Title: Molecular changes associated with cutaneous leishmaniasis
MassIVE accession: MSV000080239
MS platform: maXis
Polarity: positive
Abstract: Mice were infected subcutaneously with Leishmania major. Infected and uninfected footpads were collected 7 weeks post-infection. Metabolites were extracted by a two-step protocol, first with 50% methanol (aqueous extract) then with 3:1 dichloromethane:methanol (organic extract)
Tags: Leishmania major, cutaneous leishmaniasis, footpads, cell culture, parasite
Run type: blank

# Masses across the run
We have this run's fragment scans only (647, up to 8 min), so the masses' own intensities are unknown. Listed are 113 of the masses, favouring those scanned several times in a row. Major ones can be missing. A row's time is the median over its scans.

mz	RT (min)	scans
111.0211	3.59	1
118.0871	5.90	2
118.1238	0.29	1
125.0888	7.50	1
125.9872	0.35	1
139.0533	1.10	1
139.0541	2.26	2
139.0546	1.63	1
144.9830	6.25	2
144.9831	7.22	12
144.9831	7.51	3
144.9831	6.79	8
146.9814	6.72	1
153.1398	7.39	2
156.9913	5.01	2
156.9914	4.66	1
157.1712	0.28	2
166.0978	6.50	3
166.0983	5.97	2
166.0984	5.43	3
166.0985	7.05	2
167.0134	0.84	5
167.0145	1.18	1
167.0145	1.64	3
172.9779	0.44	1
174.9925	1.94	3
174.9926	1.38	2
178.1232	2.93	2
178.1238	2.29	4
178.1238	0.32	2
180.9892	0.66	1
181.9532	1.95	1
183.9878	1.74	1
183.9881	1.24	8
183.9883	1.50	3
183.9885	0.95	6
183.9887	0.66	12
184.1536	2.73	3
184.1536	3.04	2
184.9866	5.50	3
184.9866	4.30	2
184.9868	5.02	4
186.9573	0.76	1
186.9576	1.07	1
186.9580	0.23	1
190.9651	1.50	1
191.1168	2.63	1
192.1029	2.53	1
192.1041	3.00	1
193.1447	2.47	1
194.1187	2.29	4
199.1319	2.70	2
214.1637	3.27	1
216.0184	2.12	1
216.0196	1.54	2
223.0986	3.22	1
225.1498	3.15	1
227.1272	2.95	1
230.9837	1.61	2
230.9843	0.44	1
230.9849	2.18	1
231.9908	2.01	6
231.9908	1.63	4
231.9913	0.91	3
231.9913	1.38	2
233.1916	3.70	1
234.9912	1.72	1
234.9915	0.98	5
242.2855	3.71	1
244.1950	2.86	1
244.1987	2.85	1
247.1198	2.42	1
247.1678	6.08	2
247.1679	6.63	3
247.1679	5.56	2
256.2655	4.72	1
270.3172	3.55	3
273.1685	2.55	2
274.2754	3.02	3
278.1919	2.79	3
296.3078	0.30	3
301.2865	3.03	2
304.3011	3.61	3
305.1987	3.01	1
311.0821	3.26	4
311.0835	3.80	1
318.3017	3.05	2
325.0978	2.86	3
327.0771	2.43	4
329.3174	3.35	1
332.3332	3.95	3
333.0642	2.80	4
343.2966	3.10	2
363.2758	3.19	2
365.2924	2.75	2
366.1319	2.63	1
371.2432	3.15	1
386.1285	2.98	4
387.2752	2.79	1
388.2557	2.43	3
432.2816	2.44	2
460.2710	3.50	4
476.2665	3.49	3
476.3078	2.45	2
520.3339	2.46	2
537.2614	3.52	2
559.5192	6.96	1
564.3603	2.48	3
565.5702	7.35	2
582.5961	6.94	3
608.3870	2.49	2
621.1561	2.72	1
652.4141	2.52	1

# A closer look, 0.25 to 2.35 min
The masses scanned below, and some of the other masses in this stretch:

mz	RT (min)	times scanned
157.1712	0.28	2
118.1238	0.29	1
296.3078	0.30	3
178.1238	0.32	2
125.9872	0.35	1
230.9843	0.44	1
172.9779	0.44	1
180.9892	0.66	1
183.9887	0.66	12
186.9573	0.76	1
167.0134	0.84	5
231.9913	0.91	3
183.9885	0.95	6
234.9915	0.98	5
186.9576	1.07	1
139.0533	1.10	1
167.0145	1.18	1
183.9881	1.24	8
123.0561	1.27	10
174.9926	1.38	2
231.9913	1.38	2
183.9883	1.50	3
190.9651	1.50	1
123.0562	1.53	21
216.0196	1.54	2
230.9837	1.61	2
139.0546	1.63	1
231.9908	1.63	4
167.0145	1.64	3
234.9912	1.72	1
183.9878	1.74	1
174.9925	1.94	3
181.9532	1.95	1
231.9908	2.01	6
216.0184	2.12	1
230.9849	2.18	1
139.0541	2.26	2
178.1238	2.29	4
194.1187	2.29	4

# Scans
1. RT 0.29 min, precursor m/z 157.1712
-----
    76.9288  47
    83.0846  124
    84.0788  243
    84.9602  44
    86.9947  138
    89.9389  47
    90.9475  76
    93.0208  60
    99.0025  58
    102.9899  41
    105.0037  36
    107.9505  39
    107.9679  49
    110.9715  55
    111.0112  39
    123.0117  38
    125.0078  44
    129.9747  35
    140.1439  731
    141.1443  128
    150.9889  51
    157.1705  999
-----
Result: Ion formula probably C9H21N2+. A better scan would help confirm this.
Annotated peaks: 157.1705 = precursor | 140.1439 = C9H18N+ (loss of NH3) | 83.0846 = C6H11+ (loss of C3H10N2)

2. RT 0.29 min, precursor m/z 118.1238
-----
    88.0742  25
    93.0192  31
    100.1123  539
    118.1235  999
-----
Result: C6H16NO+; most likely C6H15NO as [M+H]+. No structure assigned.
Annotated peaks: 118.1235 = precursor | 100.1123 = C6H14N+ (loss of H2O) | 88.0742 = C4H10NO+ (loss of C2H6)
Structure candidates for C6H15NO [M+H]+, most likely first: N,N-Diethylethanolamine, CCN(CC)CCO, p=38% | other, p=62%

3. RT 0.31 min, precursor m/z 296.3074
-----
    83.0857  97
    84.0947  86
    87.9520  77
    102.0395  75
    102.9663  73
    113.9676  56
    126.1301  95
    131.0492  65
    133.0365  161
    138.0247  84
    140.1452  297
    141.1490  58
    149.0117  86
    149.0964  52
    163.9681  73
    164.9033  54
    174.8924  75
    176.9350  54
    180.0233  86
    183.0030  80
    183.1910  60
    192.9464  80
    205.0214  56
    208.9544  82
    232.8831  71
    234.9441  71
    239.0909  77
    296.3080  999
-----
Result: Low-mass fragments fit 140.1452 C9H18N+, 83.0857 C6H11+.

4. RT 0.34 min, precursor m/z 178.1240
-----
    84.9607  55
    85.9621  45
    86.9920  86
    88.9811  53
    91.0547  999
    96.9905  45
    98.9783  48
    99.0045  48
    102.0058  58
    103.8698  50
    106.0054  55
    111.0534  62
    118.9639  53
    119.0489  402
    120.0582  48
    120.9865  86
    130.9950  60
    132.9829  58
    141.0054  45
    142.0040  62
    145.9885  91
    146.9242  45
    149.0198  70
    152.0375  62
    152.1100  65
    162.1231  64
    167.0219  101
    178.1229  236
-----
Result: Ion formula probably C11H16NO+.
Annotated peaks: 178.1229 = precursor | 119.0489 = C8H7O+ (loss of C3H9N) | 91.0547 = C7H7+ (loss of C4H9NO)

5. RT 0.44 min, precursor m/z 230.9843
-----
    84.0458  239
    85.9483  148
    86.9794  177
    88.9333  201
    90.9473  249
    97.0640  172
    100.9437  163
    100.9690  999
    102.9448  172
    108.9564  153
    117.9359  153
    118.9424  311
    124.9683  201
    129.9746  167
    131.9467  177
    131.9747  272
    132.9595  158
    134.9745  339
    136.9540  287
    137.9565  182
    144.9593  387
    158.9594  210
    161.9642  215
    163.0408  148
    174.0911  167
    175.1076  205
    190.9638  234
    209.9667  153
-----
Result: Not annotated.

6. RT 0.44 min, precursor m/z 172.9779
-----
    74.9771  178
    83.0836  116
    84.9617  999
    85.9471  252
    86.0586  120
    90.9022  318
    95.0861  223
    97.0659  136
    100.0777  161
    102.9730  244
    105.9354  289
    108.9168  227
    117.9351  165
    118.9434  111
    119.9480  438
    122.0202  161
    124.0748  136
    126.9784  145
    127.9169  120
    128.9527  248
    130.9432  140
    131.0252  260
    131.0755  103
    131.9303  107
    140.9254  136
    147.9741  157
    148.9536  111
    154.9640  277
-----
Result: Not annotated.

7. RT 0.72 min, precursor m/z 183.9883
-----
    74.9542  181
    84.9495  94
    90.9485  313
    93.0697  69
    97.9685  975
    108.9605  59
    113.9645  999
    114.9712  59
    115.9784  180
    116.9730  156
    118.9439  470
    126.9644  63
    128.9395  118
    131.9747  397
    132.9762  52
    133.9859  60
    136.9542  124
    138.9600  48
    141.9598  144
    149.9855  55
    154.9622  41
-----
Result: Reads as inorganic or metal-containing ion.

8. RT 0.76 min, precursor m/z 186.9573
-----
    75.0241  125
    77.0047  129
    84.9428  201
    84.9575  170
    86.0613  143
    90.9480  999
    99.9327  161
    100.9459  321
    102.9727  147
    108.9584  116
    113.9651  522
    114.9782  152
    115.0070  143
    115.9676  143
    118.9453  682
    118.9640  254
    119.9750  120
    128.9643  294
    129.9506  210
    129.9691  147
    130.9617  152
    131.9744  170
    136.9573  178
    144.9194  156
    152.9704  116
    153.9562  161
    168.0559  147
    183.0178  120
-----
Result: Mass differences fit H2S to 152.9704.

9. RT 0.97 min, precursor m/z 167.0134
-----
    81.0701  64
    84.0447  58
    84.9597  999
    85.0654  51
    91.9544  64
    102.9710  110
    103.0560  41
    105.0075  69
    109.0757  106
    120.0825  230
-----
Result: Reads as inorganic or metal-containing ion.

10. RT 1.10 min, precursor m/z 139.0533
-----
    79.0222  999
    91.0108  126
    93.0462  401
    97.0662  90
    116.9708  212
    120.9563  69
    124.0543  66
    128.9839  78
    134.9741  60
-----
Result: C3H11N2O2S+; most likely C3H10N2O2S as [M+H]+. No structure assigned. A better scan would help confirm this.
Annotated peaks: 79.0222 = C2H7OS+ (loss of CH4N2O)

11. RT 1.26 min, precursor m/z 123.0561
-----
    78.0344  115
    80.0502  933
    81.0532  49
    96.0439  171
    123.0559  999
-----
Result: Composition C6H7N2O+; not identified further. Likely class: Pyridines and derivatives. A better scan would help confirm this.
Annotated peaks: 123.0559 = precursor | 96.0439 = C5H6NO+ (loss of HCN) | 80.0502 = C5H6N+ (loss of HNCO) | 78.0344 = C5H4N+ (loss of CH3NO)

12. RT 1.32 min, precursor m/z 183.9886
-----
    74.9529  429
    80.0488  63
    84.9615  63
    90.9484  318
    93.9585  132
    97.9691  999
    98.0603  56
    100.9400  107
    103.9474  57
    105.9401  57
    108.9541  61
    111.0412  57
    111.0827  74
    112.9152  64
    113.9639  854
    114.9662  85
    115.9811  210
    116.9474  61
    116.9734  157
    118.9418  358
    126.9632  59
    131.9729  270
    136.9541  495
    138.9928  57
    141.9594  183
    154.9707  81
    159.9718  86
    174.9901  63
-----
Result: Reads as inorganic or metal-containing ion. A better scan would help confirm this.

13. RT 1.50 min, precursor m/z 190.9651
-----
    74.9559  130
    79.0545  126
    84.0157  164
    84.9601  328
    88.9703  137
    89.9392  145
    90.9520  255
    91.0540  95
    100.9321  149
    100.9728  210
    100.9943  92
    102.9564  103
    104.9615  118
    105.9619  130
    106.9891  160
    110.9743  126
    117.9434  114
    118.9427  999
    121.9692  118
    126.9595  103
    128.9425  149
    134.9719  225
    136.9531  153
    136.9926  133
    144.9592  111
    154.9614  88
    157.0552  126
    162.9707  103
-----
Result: Mass differences fit CO to 162.9707, CH2O2 to 144.9592.

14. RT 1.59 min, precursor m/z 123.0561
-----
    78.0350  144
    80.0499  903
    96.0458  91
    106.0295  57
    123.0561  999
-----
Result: Composition C6H7N2O+; not identified further. Likely class: Pyridines and derivatives.
Annotated peaks: 123.0561 = precursor | 106.0295 = C6H4NO+ (loss of NH3) | 96.0458 = C5H6NO+ (loss of HCN) | 80.0499 = C5H6N+ (loss of HNCO) | 78.0350 = C5H4N+ (loss of CH3NO)

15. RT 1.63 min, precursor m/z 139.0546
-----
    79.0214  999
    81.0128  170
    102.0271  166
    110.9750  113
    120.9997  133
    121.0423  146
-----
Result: Tentative formulas, best first: C3H11N2O2S+ 0.39.

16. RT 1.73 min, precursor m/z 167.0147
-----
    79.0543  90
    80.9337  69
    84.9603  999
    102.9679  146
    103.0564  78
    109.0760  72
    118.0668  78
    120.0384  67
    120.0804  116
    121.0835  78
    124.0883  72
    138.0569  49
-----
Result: Reads as inorganic or metal-containing ion.

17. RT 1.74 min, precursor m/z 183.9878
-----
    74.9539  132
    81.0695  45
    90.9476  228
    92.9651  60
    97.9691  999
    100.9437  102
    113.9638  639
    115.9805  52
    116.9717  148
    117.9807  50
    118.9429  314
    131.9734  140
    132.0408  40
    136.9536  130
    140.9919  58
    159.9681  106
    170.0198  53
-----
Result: Reads as inorganic or metal-containing ion.

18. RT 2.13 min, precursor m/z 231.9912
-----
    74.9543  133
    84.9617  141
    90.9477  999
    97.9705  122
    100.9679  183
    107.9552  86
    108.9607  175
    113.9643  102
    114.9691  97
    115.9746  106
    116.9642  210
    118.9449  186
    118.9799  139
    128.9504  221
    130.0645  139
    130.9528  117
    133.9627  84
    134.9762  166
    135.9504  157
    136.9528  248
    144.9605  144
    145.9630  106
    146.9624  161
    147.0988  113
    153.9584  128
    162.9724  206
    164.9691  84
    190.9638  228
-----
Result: Not annotated.

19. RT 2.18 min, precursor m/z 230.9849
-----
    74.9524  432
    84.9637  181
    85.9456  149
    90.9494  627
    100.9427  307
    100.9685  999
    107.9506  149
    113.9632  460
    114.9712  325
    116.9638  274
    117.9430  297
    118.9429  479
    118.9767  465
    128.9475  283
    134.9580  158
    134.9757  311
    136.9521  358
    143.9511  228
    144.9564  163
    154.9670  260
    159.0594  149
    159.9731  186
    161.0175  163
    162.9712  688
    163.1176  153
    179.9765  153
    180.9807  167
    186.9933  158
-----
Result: Mass differences fit CO2 to 186.9933.

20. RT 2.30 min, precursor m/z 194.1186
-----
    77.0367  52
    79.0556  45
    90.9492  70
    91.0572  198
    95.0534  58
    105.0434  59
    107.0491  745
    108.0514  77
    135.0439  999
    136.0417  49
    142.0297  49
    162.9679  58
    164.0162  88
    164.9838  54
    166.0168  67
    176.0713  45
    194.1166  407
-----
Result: Composition C11H16NO2+; not identified further. A better scan would help confirm this.
Annotated peaks: 194.1166 = precursor | 135.0439 = C8H7O2+ (loss of C3H9N) | 107.0491 = C7H7O+ (loss of C4H9NO) | 79.0556 = C6H7+ (loss of C5H9NO2)
Structure candidates, most likely first: (4-carboxyphenyl)methyl-trimethylazanium, C[N+](C)(C)Cc1ccc(C(=O)O)cc1 as [M]+, p=13% | 2-phenyl-2-(trimethylazaniumyl)acetate, C[N+](C)(C)C(C(=O)[O-])c1ccccc1 as [M+H]+, p=3% | C[N+](C)(C)CC(=O)c1ccc(O)cc1 as [M]+ (in silico), p=3% | other, p=81%

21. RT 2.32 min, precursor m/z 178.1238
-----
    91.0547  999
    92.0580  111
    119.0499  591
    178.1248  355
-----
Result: Composition C11H16NO+; not identified further. A better scan would help confirm this.
Annotated peaks: 178.1248 = precursor | 119.0499 = C8H7O+ (loss of C3H9N) | 91.0547 = C7H7+ (loss of C4H9NO)

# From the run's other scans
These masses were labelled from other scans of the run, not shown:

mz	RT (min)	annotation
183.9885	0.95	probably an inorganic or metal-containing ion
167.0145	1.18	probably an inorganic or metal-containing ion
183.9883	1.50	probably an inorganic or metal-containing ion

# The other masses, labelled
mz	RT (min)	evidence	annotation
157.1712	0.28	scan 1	tentatively C9H21N2+
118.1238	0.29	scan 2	probably C6H15NO [M+H]+
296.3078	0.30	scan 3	unknown
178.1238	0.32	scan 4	tentatively C11H16NO+
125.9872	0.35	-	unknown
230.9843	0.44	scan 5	unknown
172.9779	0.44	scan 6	unknown
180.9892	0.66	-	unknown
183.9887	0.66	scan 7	probably an inorganic or metal-containing ion
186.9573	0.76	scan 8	unknown
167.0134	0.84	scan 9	probably an inorganic or metal-containing ion
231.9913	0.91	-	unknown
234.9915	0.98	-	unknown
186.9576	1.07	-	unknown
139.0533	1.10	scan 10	probably C3H10N2O2S [M+H]+
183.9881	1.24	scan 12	probably an inorganic or metal-containing ion
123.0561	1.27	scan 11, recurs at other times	probably C6H7N2O+ (perhaps background, or a peak's tail)
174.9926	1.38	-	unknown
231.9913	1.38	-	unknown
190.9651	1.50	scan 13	unknown
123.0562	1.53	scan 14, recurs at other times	C6H7N2O+ (perhaps background, or a peak's tail)
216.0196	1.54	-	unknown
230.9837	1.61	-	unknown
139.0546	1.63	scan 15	unknown
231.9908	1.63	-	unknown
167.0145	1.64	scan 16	probably an inorganic or metal-containing ion
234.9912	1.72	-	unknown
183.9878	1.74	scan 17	probably an inorganic or metal-containing ion
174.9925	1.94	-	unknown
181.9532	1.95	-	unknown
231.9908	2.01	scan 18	unknown
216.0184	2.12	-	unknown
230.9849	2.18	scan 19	unknown
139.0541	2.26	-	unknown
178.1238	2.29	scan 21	probably C11H16NO+
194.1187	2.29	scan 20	probably C11H16NO2+